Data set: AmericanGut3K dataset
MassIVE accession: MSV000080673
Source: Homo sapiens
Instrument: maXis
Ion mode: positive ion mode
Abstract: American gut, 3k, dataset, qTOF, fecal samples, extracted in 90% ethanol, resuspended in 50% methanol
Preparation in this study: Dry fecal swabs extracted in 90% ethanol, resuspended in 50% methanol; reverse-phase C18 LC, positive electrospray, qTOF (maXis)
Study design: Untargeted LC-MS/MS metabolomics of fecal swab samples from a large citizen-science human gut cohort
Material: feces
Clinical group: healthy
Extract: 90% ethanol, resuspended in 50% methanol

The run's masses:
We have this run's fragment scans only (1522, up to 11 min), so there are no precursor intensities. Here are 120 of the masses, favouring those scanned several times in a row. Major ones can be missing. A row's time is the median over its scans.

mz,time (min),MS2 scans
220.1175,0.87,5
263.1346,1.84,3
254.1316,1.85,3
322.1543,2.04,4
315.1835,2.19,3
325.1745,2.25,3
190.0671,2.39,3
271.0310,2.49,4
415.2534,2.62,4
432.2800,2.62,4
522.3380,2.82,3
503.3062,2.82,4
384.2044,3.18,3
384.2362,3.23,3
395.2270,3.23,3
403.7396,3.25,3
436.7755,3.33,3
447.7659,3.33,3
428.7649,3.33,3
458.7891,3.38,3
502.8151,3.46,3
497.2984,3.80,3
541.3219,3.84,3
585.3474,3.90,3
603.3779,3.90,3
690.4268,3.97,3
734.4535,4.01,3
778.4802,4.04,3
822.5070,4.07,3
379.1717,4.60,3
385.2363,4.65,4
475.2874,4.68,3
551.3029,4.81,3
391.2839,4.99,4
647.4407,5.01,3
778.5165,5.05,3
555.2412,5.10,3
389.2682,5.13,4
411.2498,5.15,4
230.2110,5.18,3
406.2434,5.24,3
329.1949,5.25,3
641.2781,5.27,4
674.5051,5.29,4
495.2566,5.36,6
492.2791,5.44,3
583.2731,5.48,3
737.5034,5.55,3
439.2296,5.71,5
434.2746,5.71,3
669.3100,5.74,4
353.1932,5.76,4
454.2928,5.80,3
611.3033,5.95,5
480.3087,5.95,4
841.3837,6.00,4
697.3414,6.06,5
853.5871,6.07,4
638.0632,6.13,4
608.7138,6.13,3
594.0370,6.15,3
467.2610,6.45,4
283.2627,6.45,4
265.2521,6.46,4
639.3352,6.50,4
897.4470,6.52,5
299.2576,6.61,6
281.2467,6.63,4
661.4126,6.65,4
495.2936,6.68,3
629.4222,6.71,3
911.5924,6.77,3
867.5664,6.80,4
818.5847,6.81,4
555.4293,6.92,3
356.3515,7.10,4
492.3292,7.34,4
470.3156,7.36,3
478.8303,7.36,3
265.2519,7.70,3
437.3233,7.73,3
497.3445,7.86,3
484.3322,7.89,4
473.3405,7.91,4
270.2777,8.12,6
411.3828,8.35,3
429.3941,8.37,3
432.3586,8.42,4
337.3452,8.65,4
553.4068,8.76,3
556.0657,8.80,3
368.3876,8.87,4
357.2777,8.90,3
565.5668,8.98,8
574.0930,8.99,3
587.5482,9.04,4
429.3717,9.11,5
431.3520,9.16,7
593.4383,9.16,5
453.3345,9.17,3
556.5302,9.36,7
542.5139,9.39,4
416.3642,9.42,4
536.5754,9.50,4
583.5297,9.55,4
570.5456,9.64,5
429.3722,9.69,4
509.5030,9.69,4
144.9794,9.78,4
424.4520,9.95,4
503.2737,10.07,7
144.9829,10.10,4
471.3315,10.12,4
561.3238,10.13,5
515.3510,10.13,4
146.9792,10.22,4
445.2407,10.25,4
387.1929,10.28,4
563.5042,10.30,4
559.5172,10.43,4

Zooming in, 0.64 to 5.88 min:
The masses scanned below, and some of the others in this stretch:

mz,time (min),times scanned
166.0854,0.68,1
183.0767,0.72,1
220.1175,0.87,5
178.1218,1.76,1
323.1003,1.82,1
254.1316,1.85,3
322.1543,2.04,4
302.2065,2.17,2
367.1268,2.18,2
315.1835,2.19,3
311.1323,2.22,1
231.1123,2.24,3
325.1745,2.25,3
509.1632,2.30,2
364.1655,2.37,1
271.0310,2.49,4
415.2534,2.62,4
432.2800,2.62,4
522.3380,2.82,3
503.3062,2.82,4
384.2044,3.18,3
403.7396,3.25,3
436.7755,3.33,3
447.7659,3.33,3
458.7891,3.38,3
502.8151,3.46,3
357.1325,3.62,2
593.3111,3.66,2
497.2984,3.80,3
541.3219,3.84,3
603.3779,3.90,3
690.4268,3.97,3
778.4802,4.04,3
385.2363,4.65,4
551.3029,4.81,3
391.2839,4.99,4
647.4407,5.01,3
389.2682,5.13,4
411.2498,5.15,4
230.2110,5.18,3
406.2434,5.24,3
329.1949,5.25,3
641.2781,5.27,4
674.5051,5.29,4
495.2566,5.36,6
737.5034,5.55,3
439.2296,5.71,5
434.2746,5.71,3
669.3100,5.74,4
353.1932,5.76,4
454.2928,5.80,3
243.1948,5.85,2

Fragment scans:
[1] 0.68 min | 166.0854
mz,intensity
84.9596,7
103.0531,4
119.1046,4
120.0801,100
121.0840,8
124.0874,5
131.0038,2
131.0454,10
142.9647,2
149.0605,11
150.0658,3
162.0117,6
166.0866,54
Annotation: Likely formula C9H11NO2 ([M+H]+, ion C9H12NO2+). This scan alone may not settle the call.
Annotated peaks:
  166.0866 C9H12NO2+ precursor
  120.0801 C8H10N+ (CH2O2 lost)
  103.0531 C8H7+ (CH5NO2 lost)
Ranked candidates:
  Phenylalanine, NC(Cc1ccccc1)C(=O)O as [M+H]+ (0.19)
  Cinnamic acid, O=C(O)C=Cc1ccccc1 as [M+NH4]+ (0.08)
  none of these (0.73)

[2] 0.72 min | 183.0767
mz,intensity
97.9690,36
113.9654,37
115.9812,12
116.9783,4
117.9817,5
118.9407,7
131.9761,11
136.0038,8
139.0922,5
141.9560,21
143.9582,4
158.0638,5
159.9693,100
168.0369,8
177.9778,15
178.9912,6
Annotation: Ion formula probably C6H16O4P+. The call may need more than this one scan. Some main peaks are unassigned, so the spectrum may be mixed.

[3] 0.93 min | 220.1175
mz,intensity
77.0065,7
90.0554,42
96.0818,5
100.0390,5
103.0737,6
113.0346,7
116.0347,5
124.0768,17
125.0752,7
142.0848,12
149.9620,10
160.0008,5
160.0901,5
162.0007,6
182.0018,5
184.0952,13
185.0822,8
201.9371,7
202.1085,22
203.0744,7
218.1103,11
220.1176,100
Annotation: Ion formula C9H18NO5+; adduct and structure open. This scan alone may not settle the call.

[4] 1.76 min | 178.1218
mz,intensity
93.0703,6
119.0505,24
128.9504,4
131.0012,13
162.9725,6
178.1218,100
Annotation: Ion formula C11H16NO+; adduct and structure open. This scan alone may not settle the call.

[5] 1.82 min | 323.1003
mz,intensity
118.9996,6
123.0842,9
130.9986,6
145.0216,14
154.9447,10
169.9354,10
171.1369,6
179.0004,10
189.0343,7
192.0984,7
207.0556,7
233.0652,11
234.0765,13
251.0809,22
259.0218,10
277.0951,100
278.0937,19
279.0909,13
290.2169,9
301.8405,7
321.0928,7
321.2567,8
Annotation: Likely formula C18H14N2O4 ([M+H]+, ion C18H15N2O4+). This scan alone may not settle the call.
Annotated peaks:
  277.0951 C17H13N2O2+ (CH2O2 lost)
  251.0809 C15H11N2O2+ (C3H4O2 lost)
  234.0765 C12H12NO4+ (C6H3N lost)
  207.0556 C13H7N2O+ (C5H8O3 lost)

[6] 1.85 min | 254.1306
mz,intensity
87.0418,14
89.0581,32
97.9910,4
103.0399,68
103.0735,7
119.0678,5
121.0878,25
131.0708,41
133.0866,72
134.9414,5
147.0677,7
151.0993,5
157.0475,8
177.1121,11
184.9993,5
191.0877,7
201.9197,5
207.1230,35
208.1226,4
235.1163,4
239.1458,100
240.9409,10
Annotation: Not annotated.

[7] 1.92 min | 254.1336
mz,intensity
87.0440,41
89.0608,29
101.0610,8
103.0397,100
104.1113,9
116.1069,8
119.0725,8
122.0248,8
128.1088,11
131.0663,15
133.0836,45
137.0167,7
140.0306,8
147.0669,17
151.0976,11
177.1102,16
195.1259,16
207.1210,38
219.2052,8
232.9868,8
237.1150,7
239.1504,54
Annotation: Reads as magnesium adduct ion (MgC8H21N3O3Na+).

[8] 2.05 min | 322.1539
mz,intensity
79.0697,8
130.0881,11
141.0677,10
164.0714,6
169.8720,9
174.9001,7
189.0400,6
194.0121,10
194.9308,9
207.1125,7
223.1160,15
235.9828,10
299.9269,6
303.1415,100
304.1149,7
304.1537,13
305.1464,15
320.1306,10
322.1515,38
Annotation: Ion formula probably C19H20N3O2+. This scan alone may not settle the call.

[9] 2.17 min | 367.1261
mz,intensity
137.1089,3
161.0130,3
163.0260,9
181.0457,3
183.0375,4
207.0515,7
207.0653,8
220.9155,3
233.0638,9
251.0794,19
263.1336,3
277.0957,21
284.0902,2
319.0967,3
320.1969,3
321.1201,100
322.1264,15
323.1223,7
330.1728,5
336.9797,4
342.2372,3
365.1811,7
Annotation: Ion formula probably C20H19N2O5+. This scan alone may not settle the call.

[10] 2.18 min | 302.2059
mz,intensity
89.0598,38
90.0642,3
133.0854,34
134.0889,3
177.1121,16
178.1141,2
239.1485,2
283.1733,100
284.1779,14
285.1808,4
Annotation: Reads as magnesium adduct ion (MgC16H31O2Na+).

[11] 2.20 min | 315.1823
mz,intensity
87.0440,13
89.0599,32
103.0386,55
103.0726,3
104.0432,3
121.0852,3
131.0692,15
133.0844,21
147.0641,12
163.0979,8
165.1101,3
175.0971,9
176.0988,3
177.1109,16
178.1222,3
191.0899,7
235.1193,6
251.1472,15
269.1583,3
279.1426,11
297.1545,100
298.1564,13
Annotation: Reads as magnesium adduct ion (MgC15H31O3S+).

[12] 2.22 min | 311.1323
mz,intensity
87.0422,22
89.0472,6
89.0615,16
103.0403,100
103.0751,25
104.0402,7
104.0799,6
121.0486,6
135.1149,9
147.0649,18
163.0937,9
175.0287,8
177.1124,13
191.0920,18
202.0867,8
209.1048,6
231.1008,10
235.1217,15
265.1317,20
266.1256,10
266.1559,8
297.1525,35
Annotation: Ion formula probably C12H23O9+. This scan alone may not settle the call.

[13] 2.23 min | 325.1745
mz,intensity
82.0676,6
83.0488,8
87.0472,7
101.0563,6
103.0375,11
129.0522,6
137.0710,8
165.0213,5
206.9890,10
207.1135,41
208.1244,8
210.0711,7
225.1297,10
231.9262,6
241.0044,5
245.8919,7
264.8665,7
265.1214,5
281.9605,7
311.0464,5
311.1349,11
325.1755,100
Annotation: Ion formula probably C16H25N2O5+. This scan alone may not settle the call.

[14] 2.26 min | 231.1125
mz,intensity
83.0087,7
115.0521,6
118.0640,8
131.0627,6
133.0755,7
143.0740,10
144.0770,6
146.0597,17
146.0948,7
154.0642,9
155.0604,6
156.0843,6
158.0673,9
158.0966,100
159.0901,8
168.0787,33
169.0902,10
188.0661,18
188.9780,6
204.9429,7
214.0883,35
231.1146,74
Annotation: Fragments with one fitting formula: 158.0966 C11H12N+, 133.0755 C8H9N2+, 118.0640 C8H8N+.

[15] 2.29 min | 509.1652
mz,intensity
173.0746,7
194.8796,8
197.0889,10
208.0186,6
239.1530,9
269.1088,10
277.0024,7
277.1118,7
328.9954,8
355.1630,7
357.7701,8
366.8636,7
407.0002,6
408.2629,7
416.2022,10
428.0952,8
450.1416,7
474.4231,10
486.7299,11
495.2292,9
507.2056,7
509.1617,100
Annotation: Ion formula probably C22H30NaO12+. This scan alone may not settle the call.

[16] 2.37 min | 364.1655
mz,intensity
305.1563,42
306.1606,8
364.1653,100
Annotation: Ion formula C21H22N3O3+; adduct and structure open. This scan alone may not settle the call.

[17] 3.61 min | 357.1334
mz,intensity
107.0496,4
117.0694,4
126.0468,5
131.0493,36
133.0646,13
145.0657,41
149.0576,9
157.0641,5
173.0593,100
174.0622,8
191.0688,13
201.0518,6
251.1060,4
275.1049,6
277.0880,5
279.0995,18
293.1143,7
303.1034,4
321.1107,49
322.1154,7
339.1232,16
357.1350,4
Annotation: Likely formula C20H20O6 ([M+H]+, ion C20H21O6+).
Annotated peaks:
  357.1350 C20H21O6+ precursor
  339.1232 C20H19O5+ (H2O lost)
  321.1107 C20H17O4+ (2 H2O lost)
  279.0995 C18H15O3+ (C2H6O3 lost)
  275.1049 C19H15O2+
  251.1060 C17H15O2+ (C3H6O4 lost)
  191.0688 C11H11O3+ (C9H10O3 lost)
  173.0593 C11H9O2+ (C9H12O4 lost)
  157.0641 C11H9O+
  133.0646 C9H9O+
  131.0493 C9H7O+
  117.0694 C9H9+
  107.0496 C7H7O+

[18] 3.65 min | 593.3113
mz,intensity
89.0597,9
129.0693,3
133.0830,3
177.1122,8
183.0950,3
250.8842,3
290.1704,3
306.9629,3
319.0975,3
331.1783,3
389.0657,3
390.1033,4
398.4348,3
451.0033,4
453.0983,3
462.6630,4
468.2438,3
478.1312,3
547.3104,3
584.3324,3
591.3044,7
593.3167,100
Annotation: Ion formula probably C26H50NaO13+. This ion alone may not settle the call.

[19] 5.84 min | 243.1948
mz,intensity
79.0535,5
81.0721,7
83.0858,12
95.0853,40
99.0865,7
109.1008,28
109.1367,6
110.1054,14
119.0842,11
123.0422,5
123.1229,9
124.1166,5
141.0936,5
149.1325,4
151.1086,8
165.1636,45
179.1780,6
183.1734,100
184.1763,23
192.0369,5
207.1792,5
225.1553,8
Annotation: Likely formula C14H26O3 ([M+H]+, ion C14H27O3+). This scan alone may not settle the call.
Annotated peaks:
  183.1734 C12H23O+ (C2H4O2 lost)
  179.1780 C13H23+ (CH2O2 + H2O lost)
  165.1636 C12H21+ (C2H6O3 lost)
  149.1325 C11H17+
  109.1008 C8H13+ (C6H14O3 lost)
  95.0853 C7H11+ (C7H16O3 lost)
  83.0858 C6H11+ (C8H16O3 lost)
  79.0535 C6H7+

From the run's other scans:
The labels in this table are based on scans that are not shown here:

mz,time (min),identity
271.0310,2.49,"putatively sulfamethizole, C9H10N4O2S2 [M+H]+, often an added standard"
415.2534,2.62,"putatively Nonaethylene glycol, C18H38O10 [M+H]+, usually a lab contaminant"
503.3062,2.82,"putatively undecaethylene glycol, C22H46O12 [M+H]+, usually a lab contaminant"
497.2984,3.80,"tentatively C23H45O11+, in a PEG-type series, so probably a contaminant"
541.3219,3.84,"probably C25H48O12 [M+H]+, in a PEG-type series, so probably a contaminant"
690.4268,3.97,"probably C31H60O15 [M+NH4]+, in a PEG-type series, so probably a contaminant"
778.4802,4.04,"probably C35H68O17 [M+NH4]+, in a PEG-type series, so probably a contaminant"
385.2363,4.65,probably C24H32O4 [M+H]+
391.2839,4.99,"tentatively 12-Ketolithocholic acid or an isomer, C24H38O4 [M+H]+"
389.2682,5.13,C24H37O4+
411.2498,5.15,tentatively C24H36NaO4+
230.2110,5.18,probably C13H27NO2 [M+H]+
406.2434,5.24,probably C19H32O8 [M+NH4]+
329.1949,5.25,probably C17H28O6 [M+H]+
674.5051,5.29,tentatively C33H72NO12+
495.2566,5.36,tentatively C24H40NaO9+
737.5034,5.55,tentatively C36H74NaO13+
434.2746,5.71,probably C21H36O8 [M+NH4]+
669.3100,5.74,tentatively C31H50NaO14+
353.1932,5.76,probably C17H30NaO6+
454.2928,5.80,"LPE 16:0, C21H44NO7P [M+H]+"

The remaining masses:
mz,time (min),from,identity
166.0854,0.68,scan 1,probably C9H11NO2 [M+H]+
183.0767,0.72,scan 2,tentatively C6H16O4P+ (the spectrum may be mixed)
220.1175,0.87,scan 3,probably C9H18NO5+
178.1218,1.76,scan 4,probably C11H16NO+
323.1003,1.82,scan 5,probably C18H14N2O4 [M+H]+
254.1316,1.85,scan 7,probably a magnesium adduct ion
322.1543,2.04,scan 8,tentatively C19H20N3O2+
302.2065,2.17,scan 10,probably a magnesium adduct ion
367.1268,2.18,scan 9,tentatively C20H19N2O5+
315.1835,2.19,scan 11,"probably a magnesium adduct ion, in a PEG-type series, so probably a contaminant"
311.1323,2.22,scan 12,tentatively C12H23O9+
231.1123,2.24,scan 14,unassigned
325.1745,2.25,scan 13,tentatively C16H25N2O5+
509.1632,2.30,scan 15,tentatively C22H30NaO12+
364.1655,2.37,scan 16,probably C21H22N3O3+
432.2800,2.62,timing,"probably [M+NH4]+ of the molecule that gives 415.2534 (putatively Nonaethylene glycol), usually a lab contaminant"
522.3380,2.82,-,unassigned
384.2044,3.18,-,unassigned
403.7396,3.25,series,"probably a PEG-type polymer or detergent, in a series 44.026 Da apart in neutral mass"
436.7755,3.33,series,"probably a PEG-type polymer or detergent, in a series 44.026 Da apart in neutral mass"
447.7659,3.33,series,"probably a PEG-type polymer or detergent, in a series 44.026 Da apart in neutral mass"
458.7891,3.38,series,"probably a PEG-type polymer or detergent, in a series 44.026 Da apart in neutral mass"
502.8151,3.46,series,"probably a PEG-type polymer or detergent, in a series 44.026 Da apart in neutral mass"
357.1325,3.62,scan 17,probably C20H20O6 [M+H]+
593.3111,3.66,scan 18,tentatively C26H50NaO13+
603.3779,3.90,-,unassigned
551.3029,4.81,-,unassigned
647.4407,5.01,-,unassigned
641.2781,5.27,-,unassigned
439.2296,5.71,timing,probably [M+Na]+ of the molecule that gives 434.2746 (C21H36O8)
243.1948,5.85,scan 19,probably C14H26O3 [M+H]+

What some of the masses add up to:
- At 2.62 min, 2 masses probably come from one molecule, putatively Nonaethylene glycol (C18H38O10), usually a lab contaminant: 415.2534 [M+H]+ and 432.2800 [M+NH4]+.
- At 5.71 min, 2 masses probably come from one molecule, C21H36O8: 434.2746 [M+NH4]+ and 439.2296 [M+Na]+.